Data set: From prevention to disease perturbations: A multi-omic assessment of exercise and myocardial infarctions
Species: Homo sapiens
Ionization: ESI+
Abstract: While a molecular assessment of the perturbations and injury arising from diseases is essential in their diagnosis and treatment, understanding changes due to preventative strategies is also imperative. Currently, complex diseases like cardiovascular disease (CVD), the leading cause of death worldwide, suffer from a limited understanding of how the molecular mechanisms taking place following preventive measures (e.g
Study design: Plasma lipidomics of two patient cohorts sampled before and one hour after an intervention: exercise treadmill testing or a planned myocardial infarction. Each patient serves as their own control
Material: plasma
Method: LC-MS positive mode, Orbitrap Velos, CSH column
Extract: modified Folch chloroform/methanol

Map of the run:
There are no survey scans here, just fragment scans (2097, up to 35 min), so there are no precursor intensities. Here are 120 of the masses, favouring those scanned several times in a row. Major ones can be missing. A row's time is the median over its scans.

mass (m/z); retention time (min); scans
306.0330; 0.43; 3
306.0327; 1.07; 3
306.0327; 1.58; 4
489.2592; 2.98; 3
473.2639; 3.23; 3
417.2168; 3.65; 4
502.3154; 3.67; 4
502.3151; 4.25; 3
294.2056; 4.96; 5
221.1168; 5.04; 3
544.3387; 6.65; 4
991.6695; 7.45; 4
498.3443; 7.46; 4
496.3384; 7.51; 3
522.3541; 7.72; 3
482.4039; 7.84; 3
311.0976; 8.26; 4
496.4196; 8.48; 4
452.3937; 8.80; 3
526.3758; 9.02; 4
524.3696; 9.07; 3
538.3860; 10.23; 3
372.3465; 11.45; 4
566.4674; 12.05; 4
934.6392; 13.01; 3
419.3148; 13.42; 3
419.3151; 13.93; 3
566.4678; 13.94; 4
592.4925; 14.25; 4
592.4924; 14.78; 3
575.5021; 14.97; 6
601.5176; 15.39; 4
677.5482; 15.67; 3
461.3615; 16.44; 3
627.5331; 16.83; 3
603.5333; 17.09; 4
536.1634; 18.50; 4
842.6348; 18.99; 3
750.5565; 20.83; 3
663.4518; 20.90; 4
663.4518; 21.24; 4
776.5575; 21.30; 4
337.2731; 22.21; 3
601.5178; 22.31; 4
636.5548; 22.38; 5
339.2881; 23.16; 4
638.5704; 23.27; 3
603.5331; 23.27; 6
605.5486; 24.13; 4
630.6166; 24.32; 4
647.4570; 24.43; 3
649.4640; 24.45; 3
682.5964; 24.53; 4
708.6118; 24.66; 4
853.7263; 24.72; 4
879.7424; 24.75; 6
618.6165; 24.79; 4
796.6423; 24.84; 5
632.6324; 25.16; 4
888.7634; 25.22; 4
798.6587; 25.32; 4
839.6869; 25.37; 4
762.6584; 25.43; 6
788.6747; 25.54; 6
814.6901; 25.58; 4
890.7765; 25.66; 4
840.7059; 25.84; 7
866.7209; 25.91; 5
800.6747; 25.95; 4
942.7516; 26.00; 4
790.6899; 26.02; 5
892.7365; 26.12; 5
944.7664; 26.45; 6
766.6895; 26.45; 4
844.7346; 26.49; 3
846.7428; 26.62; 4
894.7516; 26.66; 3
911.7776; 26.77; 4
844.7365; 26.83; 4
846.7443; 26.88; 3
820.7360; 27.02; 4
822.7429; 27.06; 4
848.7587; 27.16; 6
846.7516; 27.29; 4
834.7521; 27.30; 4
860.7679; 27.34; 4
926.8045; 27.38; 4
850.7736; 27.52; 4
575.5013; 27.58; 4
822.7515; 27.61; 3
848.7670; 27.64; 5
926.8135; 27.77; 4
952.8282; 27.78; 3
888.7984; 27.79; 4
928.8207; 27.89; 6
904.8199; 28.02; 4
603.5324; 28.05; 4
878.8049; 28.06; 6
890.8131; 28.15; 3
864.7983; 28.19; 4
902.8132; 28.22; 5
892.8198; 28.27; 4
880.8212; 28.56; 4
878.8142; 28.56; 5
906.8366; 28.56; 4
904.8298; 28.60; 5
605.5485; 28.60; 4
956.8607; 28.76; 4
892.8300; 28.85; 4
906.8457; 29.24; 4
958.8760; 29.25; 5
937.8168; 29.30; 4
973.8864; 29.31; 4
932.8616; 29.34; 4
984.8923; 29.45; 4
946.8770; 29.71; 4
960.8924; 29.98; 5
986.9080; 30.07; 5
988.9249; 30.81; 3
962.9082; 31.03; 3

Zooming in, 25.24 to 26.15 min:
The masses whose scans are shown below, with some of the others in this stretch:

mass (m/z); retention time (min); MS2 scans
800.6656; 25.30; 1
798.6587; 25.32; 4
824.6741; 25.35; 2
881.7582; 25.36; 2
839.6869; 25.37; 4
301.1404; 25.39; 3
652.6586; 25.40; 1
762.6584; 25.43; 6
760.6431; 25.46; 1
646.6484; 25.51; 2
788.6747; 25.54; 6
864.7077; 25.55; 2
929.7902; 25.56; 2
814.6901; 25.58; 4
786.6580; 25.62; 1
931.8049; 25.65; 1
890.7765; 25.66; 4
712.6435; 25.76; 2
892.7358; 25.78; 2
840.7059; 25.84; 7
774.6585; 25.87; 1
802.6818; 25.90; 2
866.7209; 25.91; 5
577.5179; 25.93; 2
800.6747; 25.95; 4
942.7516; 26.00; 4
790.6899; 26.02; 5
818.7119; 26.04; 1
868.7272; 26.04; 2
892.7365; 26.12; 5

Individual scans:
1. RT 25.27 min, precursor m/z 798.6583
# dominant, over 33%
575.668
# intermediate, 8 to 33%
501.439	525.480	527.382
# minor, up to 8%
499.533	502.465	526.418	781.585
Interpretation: Ion formula C50H88NO6+; adduct and structure open. A better scan would help confirm this. Some main peaks are unassigned, so the spectrum may be mixed.

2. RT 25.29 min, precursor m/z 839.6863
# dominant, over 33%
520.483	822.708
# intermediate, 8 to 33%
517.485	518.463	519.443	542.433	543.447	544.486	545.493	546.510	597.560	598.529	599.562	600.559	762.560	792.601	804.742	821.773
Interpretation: Tentative composition C52H91N2O6+. Another ion of the same compound would help confirm this.
Assigned peaks: 517.485 = C34H63NO2+•; 519.443 = C36H57NO+•; 544.486 = C39H62N+; 545.493 = C36H65O3+; 546.510 = C32H68NO5+; 597.560 = C41H73O2+; 599.562 = C37H75O5+; 600.559 = C39H72N2O2+•

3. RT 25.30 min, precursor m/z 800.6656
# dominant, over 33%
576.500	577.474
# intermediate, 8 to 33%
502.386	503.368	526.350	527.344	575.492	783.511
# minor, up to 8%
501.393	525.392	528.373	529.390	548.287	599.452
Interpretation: Tentative composition C50H88NO6+. What was isolated is the M+2 isotope of that ion.

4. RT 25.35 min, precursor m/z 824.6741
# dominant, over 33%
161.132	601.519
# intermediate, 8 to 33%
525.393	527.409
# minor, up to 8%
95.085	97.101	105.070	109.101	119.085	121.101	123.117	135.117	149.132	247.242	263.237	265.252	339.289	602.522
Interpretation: Tentative composition C52H90NO6+.
Assigned peaks: 95.085 = C7H11+; 109.101 = C8H13+; 119.085 = C9H11+; 121.101 = C9H13+; 135.117 = C10H15+; 161.132 = C12H17+; 263.237 = C18H31O+; 265.252 = C18H33O+; 525.393 = C34H53O4+; 527.409 = C34H55O4+; 601.519 = C39H69O4+

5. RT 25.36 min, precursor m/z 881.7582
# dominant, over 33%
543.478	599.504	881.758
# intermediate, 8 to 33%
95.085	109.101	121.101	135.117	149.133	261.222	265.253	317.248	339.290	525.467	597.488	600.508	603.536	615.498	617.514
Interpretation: Likely formula C57H100O6 ([M+H]+, ion C57H101O6+). Likely class: Glycerolipids.
Assigned peaks: 95.085 = C7H11+; 109.101 = C8H13+; 121.101 = C9H13+; 135.117 = C10H15+; 149.133 = C11H17+; 261.222 = C18H29O+; 265.253 = C18H33O+; 317.248 = C21H33O2+; 339.290 = C21H39O3+; 525.467 = C36H61O2+; 543.478 = C36H63O3+; 597.488 = C39H65O4+; 599.504 = C39H67O4+; 603.536 = C39H71O4+; 615.498 = C39H67O5+; 617.514 = C39H69O5+; 881.758 = C57H101O6+ (precursor)

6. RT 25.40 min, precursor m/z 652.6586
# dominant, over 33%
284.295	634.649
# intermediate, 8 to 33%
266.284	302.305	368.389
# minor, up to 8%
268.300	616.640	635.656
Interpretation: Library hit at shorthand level: Cer 42:0;O2 | C42H85NO3 | [M+H]+. Only the total of carbons and double bonds is known. Compound class: ceramide.
Assigned peaks: 266.284 = C18H36N+; 268.300 = C18H38N+; 284.295 = C18H38NO+; 302.305 = C18H40NO2+; 368.389 = C24H50NO+; 616.640 = C42H82NO+ loss of 2 H2O; 634.649 = C42H84NO2+ loss of H2O

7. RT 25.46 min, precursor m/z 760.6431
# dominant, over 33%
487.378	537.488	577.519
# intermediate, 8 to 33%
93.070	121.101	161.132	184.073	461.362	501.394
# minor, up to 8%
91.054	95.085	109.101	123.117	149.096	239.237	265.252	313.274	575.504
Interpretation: [M+NH4]+ of TG 44:4, C47H82O6 (rule-based lipid annotation).
Assigned peaks: 93.070 = C7H9+; 95.085 = C7H11+; 109.101 = C8H13+; 121.101 = C9H13+; 149.096 = C10H13O+; 161.132 = C12H17+; 239.237 = C16H31O+; 265.252 = C18H33O+; 313.274 = C19H37O3+; 461.362 = C29H49O4+; 487.378 = C31H51O4+; 501.394 = C32H53O4+; 537.488 = C34H65O4+; 575.504 = C37H67O4+; 577.519 = C37H69O4+

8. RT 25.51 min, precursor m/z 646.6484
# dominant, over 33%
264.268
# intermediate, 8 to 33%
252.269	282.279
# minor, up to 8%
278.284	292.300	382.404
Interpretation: [M+H-H2O]+ of Cer 18:1;O2/25:0, C43H85NO3 (rule-based lipid annotation). Double-bond positions are not determined.
Assigned peaks: 252.269 = C17H34N+; 264.268 = C18H34N+; 278.284 = C19H36N+; 282.279 = C18H36NO+; 292.300 = C20H38N+

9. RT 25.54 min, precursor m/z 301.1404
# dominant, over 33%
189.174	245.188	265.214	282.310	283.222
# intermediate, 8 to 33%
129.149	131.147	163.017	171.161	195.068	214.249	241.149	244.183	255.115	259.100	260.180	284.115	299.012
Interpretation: Tentative composition C16H22NaO4+. A better scan would help confirm this. Some main peaks are unassigned, so the spectrum may be mixed.

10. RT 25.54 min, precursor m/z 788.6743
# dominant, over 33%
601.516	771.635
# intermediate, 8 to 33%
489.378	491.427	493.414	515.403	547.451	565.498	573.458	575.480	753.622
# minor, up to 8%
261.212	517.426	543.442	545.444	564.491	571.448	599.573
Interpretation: Tentative composition C49H90NO6+.

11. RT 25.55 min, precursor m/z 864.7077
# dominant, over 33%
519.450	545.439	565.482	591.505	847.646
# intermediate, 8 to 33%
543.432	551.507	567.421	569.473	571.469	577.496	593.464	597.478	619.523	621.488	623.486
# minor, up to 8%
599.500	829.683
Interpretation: Ion formula C55H94NO6+; adduct and structure open. A better scan would help confirm this.

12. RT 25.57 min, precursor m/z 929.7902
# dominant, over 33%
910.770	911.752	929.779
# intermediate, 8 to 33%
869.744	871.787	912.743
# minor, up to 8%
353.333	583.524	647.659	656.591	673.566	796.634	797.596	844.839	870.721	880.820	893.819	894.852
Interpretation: Tentative composition C57H105N2O7+. Another ion of the same compound would help confirm this.
Assigned peaks: 673.566 = C42H75NO5+•; 869.744 = C55H99NO6+•; 870.721 = C54H96NO7+ loss of C3H9N; 871.787 = C55H103N2O5+ loss of C2H2O2; 910.770 = C57H102N2O6+•

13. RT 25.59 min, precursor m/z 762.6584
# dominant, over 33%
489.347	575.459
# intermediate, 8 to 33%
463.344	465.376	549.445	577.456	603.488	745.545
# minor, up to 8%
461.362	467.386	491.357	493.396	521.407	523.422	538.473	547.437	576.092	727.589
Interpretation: Tentative composition C47H88NO6+. A better scan would help confirm this.

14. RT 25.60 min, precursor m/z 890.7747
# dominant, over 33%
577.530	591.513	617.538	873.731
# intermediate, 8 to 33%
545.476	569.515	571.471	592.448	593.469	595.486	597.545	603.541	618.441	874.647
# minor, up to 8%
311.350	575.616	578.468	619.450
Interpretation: Tentative composition C55H104NO7+. A better scan would help confirm this.

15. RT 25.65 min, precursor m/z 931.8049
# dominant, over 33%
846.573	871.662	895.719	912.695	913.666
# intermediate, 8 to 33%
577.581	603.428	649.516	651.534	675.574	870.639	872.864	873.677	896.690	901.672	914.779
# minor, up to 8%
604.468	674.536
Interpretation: Tentative composition C57H107N2O7+. Another ion of the same compound would help confirm this.

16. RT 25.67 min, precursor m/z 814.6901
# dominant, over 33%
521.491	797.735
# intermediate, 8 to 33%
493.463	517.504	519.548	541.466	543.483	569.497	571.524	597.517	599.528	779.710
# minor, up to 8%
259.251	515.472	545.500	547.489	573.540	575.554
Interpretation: Tentative composition C51H92NO6+.

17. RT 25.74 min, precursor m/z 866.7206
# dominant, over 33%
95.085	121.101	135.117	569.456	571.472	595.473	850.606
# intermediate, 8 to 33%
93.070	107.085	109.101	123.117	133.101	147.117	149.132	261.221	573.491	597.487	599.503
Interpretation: Lipid: TG 52:7 (C55H92O6, [M+NH4]+). Only the total of carbons and double bonds is known.
Assigned peaks: 93.070 = C7H9+; 95.085 = C7H11+; 107.085 = C8H11+; 109.101 = C8H13+; 121.101 = C9H13+; 123.117 = C9H15+; 133.101 = C10H13+; 135.117 = C10H15+; 147.117 = C11H15+; 149.132 = C11H17+; 261.221 = C18H29O+; 569.456 = C37H61O4+; 571.472 = C37H63O4+; 573.491 = C40H63NO+•; 595.473 = C39H63O4+; 597.487 = C39H65O4+; 599.503 = C39H67O4+

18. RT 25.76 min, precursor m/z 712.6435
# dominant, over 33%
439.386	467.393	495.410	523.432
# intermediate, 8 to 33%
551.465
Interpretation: Tentative composition C43H86NO6+.

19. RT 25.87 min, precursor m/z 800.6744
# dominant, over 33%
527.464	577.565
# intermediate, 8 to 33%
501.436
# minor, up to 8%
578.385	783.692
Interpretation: Ion formula C50H90NO6+; adduct and structure open. A better scan would help confirm this.

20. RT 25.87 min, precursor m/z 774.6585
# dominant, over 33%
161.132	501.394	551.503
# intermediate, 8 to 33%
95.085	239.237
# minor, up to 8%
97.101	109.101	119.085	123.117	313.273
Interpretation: Likely formula C48H84O6 ([M+NH4]+, ion C48H88NO6+). Likely class: Glycerolipids.
Assigned peaks: 95.085 = C7H11+; 109.101 = C8H13+; 123.117 = C9H15+; 161.132 = C12H17+; 239.237 = C16H31O+; 501.394 = C32H53O4+; 551.503 = C35H67O4+

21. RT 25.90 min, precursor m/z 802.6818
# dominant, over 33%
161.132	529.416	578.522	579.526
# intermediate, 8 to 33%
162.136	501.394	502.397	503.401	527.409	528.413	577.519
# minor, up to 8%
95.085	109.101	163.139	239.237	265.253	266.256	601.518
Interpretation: Tentative composition C50H90NO6+. What was isolated is the M+2 isotope of that ion.

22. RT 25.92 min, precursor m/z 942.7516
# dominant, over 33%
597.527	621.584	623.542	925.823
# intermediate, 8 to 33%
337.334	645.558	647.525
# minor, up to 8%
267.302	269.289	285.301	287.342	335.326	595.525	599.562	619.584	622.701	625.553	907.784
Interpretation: Tentative composition C61H100NO6+.
Assigned peaks: 597.527 = C43H67N+•; 599.562 = C37H75O5+; 625.553 = C42H73O3+; 645.558 = C45H73O2+; 647.525 = C40H71O6+

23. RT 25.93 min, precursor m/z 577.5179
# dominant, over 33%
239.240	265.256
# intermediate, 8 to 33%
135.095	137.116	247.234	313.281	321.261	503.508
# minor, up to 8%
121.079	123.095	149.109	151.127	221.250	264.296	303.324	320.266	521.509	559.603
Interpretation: Ion formula C37H69O4+; adduct and structure open. A better scan would help confirm this. Some main peaks are unassigned, so the spectrum may be mixed.

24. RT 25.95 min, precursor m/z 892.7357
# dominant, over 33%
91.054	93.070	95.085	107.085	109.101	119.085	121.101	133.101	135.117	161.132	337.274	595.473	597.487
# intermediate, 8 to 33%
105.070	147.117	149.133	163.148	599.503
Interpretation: Level 3: TG 54:8 | C57H94O6 | [M+NH4]+.
Assigned peaks: 91.054 = C7H7+; 93.070 = C7H9+; 95.085 = C7H11+; 105.070 = C8H9+; 107.085 = C8H11+; 109.101 = C8H13+; 119.085 = C9H11+; 121.101 = C9H13+; 133.101 = C10H13+; 135.117 = C10H15+; 147.117 = C11H15+; 149.133 = C11H17+; 161.132 = C12H17+; 163.148 = C12H19+; 337.274 = C21H37O3+; 595.473 = C39H63O4+; 597.487 = C39H65O4+; 599.503 = C39H67O4+

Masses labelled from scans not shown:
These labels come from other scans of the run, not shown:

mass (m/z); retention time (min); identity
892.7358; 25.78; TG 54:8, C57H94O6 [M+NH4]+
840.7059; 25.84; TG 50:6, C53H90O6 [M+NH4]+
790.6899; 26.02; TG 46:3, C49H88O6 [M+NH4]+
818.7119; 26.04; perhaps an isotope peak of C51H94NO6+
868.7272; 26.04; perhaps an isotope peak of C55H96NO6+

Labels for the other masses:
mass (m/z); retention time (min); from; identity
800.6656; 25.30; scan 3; perhaps an isotope peak of C50H88NO6+
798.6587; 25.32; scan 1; probably C50H88NO6+ (the spectrum may be mixed)
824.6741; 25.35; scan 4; tentatively C52H90NO6+
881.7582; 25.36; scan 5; probably C57H100O6 [M+H]+
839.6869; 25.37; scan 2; tentatively C52H91N2O6+
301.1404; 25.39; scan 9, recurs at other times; tentatively C16H22NaO4+ (the spectrum may be mixed) (perhaps background, or a peak's tail)
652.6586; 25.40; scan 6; putatively Cer 42:0;O2, C42H85NO3 [M+H]+
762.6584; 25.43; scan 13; tentatively C47H88NO6+
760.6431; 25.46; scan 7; TG 44:4, C47H82O6 [M+NH4]+
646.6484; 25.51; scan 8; Cer 18:1;O2/25:0, C43H85NO3 [M+H-H2O]+
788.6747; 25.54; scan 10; tentatively C49H90NO6+
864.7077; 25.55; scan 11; probably C55H94NO6+
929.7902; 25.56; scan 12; tentatively C57H105N2O7+
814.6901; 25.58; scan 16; tentatively C51H92NO6+
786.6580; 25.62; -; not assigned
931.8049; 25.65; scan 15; tentatively C57H107N2O7+
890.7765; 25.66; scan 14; tentatively C55H104NO7+
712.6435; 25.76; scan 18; tentatively C43H86NO6+
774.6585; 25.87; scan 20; probably C48H84O6 [M+NH4]+
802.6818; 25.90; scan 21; perhaps an isotope peak of C50H90NO6+
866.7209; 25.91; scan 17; TG 52:7, C55H92O6 [M+NH4]+
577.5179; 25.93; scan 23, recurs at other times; probably C37H69O4+ (the spectrum may be mixed) (perhaps background, or a peak's tail)
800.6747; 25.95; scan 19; probably C50H90NO6+
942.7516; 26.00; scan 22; tentatively C61H100NO6+
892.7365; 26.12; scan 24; TG 54:8, C57H94O6 [M+NH4]+